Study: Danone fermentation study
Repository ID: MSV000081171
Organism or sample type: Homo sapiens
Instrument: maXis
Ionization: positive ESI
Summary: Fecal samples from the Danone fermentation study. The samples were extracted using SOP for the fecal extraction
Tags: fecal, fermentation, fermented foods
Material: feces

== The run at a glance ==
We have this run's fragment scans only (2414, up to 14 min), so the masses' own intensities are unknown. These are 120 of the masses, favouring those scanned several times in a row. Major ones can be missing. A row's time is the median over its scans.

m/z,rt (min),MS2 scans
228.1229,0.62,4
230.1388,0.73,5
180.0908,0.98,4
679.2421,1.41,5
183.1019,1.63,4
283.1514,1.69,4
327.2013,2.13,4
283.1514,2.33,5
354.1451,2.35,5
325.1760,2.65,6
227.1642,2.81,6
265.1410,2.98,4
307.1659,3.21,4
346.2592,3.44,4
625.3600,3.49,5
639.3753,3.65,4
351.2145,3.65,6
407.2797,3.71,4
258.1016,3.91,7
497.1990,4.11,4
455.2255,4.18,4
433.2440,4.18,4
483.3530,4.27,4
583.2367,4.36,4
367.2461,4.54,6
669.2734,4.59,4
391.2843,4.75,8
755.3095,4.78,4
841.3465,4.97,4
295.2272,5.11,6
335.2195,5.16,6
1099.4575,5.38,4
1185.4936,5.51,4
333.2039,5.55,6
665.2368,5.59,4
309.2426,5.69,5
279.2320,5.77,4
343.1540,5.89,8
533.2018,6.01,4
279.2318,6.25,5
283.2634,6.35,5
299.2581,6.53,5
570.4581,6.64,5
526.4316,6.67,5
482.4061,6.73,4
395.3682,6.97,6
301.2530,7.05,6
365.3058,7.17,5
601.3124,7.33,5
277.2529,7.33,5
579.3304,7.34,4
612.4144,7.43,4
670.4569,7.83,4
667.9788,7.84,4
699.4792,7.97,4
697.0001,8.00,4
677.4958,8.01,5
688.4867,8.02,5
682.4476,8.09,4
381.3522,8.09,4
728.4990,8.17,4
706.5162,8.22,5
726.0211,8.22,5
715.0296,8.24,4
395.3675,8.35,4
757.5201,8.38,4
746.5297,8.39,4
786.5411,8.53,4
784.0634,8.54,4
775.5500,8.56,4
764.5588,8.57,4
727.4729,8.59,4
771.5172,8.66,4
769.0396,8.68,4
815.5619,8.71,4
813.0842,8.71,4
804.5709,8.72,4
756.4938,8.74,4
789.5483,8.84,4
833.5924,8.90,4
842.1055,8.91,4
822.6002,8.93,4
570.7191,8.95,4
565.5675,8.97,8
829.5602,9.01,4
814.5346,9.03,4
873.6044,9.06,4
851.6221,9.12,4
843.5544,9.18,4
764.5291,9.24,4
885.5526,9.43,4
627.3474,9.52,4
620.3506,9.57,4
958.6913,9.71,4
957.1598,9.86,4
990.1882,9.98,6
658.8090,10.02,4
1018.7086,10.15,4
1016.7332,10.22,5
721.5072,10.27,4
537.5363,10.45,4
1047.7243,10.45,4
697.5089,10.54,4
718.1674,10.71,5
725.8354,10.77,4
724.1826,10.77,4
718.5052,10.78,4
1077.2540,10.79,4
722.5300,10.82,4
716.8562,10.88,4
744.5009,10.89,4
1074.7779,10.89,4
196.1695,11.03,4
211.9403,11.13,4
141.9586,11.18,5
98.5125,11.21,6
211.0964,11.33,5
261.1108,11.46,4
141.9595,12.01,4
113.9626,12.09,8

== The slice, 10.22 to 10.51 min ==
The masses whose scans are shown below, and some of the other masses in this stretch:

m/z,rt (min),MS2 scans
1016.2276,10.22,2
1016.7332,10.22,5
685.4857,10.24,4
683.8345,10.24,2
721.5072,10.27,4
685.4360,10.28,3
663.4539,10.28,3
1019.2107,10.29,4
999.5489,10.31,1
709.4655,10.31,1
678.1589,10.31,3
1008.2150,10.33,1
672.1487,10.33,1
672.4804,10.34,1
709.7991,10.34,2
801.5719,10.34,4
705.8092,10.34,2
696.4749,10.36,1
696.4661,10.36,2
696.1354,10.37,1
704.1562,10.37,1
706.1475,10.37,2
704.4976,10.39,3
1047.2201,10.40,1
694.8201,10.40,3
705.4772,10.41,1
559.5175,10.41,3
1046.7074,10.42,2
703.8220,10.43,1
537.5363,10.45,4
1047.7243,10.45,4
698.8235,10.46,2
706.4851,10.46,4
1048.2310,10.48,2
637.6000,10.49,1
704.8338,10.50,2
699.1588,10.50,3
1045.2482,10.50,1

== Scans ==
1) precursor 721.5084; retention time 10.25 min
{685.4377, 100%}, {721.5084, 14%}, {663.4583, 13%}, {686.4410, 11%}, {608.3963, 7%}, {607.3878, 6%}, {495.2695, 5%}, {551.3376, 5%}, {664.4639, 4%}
Ion formula probably C44H70N2O4P+. Another ion of the same compound would help confirm this. Much of the strong signal is not assigned to this ion.

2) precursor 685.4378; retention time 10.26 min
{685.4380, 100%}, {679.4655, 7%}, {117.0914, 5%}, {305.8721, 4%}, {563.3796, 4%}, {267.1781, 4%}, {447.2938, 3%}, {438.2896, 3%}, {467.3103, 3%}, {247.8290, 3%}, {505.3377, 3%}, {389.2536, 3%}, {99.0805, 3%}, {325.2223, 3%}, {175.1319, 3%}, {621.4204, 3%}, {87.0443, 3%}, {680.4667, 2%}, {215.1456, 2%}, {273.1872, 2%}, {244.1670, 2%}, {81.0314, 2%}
Ion formula probably C42H63NaO4P+. Another ion of the same compound would help confirm this.

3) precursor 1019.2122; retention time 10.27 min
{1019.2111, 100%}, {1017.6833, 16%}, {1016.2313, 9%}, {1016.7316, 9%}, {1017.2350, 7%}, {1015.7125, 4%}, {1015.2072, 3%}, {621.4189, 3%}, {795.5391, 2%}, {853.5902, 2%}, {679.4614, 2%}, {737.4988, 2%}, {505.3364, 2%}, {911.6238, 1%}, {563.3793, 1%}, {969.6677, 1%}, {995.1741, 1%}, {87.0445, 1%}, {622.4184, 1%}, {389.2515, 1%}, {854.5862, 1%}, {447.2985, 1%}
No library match. No confident formula. Small ions: 87.0445 C4H7O2+.

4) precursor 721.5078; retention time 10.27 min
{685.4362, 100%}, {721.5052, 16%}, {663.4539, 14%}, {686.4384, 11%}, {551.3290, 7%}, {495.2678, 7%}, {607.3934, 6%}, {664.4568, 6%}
Ion formula probably C44H70N2O4P+. Another ion of the same compound would help confirm this. Much of the strong signal is not assigned to this ion.

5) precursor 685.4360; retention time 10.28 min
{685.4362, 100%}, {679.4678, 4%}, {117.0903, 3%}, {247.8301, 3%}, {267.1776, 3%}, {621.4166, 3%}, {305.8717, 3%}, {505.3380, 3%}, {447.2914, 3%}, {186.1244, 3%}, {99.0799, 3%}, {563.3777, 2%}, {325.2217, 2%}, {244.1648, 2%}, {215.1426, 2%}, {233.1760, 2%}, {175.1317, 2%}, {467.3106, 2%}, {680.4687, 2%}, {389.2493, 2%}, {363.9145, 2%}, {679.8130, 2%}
Ion formula probably C42H63NaO4P+. Another ion of the same compound would help confirm this.

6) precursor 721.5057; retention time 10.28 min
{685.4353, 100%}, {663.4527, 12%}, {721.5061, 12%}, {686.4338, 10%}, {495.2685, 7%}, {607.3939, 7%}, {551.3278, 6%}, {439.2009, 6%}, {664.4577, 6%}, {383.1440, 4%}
Ion formula probably C44H70N2O4P+. Another ion of the same compound would help confirm this. Much of the strong signal is not assigned to this ion.

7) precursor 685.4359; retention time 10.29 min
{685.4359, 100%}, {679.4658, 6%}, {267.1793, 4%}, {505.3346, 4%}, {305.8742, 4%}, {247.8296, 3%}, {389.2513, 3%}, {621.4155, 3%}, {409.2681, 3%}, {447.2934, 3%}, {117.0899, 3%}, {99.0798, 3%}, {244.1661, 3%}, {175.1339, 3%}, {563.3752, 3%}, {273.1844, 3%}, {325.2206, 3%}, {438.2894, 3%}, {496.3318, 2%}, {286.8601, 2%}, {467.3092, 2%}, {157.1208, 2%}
Ion formula probably C42H63NaO4P+. Another ion of the same compound would help confirm this.

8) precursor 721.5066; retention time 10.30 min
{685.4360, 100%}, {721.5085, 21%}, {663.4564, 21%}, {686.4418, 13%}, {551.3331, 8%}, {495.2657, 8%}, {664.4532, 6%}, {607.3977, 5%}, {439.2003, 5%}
Ion formula probably C44H70N2O4P+. Another ion of the same compound would help confirm this. Much of the strong signal is not assigned to this ion.

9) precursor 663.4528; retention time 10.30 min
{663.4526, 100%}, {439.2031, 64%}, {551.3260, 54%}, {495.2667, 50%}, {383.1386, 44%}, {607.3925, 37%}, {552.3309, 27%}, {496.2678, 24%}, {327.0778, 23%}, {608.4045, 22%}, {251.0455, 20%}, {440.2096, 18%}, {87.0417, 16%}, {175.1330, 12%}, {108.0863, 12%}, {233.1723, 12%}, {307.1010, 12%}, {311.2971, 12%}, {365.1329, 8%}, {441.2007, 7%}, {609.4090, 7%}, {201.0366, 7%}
Likely Tris(2,4-di-tert-butylphenyl)phosphate, CC(C)(C)c1ccc(OP(=O)(Oc2ccc(C(C)(C)C)cc2C(C)(C)C)Oc2ccc(C(C)(C)C)cc2C(C)(C)C)c(C(C)(C)C)c1 (C42H63O4P, [M+H]+).

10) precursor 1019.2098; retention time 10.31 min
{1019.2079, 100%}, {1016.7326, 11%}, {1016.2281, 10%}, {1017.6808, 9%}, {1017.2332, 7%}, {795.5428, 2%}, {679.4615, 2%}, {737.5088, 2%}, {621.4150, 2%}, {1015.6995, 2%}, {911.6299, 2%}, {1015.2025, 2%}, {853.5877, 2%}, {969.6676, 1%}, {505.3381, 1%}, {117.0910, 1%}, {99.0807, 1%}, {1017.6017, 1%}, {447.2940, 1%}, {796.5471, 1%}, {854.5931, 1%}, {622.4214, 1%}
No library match. No confident formula. Small ions: 117.0910 C6H13O2+, 99.0807 C6H11O+.

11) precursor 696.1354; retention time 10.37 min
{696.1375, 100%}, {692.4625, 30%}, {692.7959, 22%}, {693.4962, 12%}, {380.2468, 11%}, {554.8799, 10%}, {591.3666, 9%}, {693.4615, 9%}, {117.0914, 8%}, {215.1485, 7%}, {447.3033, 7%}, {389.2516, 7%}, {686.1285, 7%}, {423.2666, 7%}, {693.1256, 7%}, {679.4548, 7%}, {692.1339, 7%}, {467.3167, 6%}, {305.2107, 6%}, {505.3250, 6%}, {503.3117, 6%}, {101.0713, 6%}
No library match. No confident formula. Small ions: 117.0914 C6H13O2+, 101.0713 C4H9N2O+.

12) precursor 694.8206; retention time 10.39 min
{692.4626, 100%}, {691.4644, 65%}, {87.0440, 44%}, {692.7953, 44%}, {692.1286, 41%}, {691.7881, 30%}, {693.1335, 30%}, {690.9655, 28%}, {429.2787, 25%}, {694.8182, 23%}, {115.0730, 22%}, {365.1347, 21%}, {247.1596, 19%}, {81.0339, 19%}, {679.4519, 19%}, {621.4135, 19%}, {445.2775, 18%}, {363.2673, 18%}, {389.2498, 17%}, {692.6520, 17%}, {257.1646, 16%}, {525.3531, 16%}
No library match. No confident formula. Small ions: 87.0440 C4H7O2+, 81.0339 C5H5O+.

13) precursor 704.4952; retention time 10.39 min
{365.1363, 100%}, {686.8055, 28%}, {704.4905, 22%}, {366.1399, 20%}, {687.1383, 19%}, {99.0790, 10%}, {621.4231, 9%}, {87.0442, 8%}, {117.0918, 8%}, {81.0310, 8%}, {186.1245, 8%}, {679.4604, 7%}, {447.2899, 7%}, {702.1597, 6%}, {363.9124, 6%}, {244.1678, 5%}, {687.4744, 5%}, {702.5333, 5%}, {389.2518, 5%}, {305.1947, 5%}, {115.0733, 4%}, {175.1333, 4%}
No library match. No confident formula. Small ions: 117.0918 C6H13O2+, 87.0442 C4H7O2+.

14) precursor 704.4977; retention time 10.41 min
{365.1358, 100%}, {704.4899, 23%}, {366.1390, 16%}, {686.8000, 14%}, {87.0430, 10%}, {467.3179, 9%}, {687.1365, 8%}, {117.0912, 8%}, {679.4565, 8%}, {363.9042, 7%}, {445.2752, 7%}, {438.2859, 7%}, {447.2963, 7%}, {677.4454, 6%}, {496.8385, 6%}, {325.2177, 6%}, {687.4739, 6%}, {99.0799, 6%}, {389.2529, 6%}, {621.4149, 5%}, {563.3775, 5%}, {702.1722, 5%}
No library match. Ranked ion formulas (unconfirmed): C43H66N3O5+, score 0.21. Small ions: 117.0912 C6H13O2+.

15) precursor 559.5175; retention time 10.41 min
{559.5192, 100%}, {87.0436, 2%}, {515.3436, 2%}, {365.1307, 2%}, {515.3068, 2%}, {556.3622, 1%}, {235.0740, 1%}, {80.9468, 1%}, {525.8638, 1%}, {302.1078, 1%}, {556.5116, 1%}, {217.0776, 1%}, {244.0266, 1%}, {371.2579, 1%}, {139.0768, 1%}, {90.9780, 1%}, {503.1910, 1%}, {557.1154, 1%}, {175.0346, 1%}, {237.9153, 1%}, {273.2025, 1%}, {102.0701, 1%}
Composition C34H68N2NaO2+; not identified further. Another ion of the same compound would help confirm this.

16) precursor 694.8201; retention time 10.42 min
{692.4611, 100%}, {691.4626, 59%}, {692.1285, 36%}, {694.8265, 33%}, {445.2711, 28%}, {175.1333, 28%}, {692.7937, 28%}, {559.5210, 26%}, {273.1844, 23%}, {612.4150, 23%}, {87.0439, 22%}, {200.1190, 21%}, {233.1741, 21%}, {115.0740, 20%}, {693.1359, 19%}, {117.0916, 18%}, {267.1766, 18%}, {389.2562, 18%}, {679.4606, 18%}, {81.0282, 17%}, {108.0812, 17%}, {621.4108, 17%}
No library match. No confident formula. Small ions: 117.0916 C6H13O2+, 108.0812 C7H10N+, 87.0439 C4H7O2+.

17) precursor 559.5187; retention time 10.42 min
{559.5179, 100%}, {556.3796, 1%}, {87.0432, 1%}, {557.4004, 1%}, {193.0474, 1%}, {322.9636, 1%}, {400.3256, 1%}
Composition C34H68N2NaO2+; not identified further. Another ion of the same compound would help confirm this.

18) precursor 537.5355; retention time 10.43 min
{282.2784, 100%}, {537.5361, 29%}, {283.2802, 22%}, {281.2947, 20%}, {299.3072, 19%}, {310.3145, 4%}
[M+H]+ of C34H68N2O2; a weak lead is N-[2-(hexadecanoylamino)ethyl]hexadecanamide, CCCCCCCCCCCCCCCC(=O)NCCNC(=O)CCCCCCCCCCCCCCC or something close to it. Estimated probability 0.67. Likely class: Fatty Acyls.
Peak assignments: 537.5361: C34H69N2O2+ precursor; 299.3072: C18H39N2O+; 282.2784: C18H36NO+; 281.2947: C18H37N2+

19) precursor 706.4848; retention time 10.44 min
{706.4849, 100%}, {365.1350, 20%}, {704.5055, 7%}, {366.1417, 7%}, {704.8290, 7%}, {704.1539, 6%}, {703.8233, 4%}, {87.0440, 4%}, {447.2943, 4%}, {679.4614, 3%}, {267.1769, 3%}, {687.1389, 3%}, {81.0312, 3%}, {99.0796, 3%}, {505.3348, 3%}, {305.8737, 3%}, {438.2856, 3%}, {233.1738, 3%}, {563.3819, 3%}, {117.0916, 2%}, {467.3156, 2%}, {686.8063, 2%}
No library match. No confident formula. Small ions: 117.0916 C6H13O2+, 87.0440 C4H7O2+.

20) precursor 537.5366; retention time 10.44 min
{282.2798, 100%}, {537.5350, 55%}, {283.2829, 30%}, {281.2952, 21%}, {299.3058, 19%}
[M+H]+ of C34H68N2O2; a weak lead is N-[2-(hexadecanoylamino)ethyl]hexadecanamide, CCCCCCCCCCCCCCCC(=O)NCCNC(=O)CCCCCCCCCCCCCCC or something close to it. Estimated probability 0.68. Likely class: Fatty Acyls.
Peak assignments: 537.5350: C34H69N2O2+ precursor; 299.3058: C18H39N2O+; 282.2798: C18H36NO+; 281.2952: C18H37N2+

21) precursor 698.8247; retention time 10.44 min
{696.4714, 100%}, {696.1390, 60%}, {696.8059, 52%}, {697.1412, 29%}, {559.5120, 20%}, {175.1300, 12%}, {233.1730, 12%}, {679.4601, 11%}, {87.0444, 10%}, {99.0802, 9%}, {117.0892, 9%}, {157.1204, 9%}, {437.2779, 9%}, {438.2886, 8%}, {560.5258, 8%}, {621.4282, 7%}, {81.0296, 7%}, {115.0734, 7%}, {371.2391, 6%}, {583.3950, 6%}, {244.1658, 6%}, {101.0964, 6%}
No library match. No confident formula. Small ions: 101.0964 C6H13O+, 87.0444 C4H7O2+.

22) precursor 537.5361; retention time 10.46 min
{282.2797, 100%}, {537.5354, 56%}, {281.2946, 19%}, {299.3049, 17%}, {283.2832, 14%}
[M+H]+ of C34H68N2O2; a weak lead is N-[2-(hexadecanoylamino)ethyl]hexadecanamide, CCCCCCCCCCCCCCCC(=O)NCCNC(=O)CCCCCCCCCCCCCCC or something close to it. Estimated probability 0.68.
Peak assignments: 537.5354: C34H69N2O2+ precursor; 299.3049: C18H39N2O+; 282.2797: C18H36NO+; 281.2946: C18H37N2+

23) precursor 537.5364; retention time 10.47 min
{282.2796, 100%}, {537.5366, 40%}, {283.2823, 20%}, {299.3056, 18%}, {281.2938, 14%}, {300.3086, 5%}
[M+H]+ of C34H68N2O2; a weak lead is N-[2-(hexadecanoylamino)ethyl]hexadecanamide, CCCCCCCCCCCCCCCC(=O)NCCNC(=O)CCCCCCCCCCCCCCC or something close to it. Estimated probability 0.68. Likely class: Fatty Acyls.
Peak assignments: 537.5366: C34H69N2O2+ precursor; 299.3056: C18H39N2O+; 282.2796: C18H36NO+

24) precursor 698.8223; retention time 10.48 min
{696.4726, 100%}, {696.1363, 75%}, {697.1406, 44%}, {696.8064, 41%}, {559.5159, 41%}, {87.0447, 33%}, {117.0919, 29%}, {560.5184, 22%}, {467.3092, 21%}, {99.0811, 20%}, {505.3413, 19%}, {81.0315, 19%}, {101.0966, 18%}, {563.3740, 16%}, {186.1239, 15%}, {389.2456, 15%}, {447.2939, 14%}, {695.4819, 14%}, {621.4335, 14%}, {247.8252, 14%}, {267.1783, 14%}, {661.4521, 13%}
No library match. No confident formula. Small ions: 101.0966 C6H13O+, 99.0811 C6H11O+, 87.0447 C4H7O2+.

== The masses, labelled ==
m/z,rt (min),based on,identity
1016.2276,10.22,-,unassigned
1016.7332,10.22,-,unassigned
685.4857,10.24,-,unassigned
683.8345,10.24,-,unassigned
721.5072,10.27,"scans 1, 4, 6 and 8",tentatively C44H70N2O4P+ (the spectrum may be mixed)
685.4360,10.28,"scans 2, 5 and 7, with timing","probably [M+Na]+ of the molecule that gives 663.4539 (likely Tris(2,4-di-tert-butylphenyl)phosphate), usually a lab contaminant"
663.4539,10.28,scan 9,"likely Tris(2,4-di-tert-butylphenyl)phosphate, C42H63O4P [M+H]+, usually a lab contaminant"
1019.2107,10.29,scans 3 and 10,unassigned
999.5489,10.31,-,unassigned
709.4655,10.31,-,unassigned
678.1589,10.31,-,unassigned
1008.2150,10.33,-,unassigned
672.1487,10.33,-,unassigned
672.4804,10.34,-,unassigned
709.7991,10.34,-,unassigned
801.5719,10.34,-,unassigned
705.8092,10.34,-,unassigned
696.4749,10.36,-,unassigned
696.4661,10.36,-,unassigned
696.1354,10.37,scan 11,unassigned
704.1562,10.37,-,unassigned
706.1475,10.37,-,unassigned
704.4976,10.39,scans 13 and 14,unassigned
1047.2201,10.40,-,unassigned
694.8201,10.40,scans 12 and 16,unassigned
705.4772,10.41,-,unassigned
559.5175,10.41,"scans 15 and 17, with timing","probably [M+Na]+ of the molecule that gives 537.5363 (tentatively N-[2-(hexadecanoylamino)ethyl]hexadecanamide or an isomer), usually a lab contaminant"
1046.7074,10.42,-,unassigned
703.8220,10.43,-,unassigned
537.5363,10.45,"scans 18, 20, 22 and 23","tentatively N-[2-(hexadecanoylamino)ethyl]hexadecanamide or an isomer, C34H68N2O2 [M+H]+, usually a lab contaminant"
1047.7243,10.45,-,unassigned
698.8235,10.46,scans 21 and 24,unassigned
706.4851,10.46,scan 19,unassigned
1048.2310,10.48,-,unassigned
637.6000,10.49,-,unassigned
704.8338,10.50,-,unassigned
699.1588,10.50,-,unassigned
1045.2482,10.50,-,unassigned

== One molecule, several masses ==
- At 10.28 min, 2 masses probably come from one molecule, likely Tris(2,4-di-tert-butylphenyl)phosphate (C42H63O4P), usually a lab contaminant: 663.4539 [M+H]+ and 685.4360 [M+Na]+.
- At 10.45 min, 2 masses probably come from one molecule, tentatively N-[2-(hexadecanoylamino)ethyl]hexadecanamide or an isomer (C34H68N2O2), usually a lab contaminant: 537.5363 [M+H]+ and 559.5175 [M+Na]+.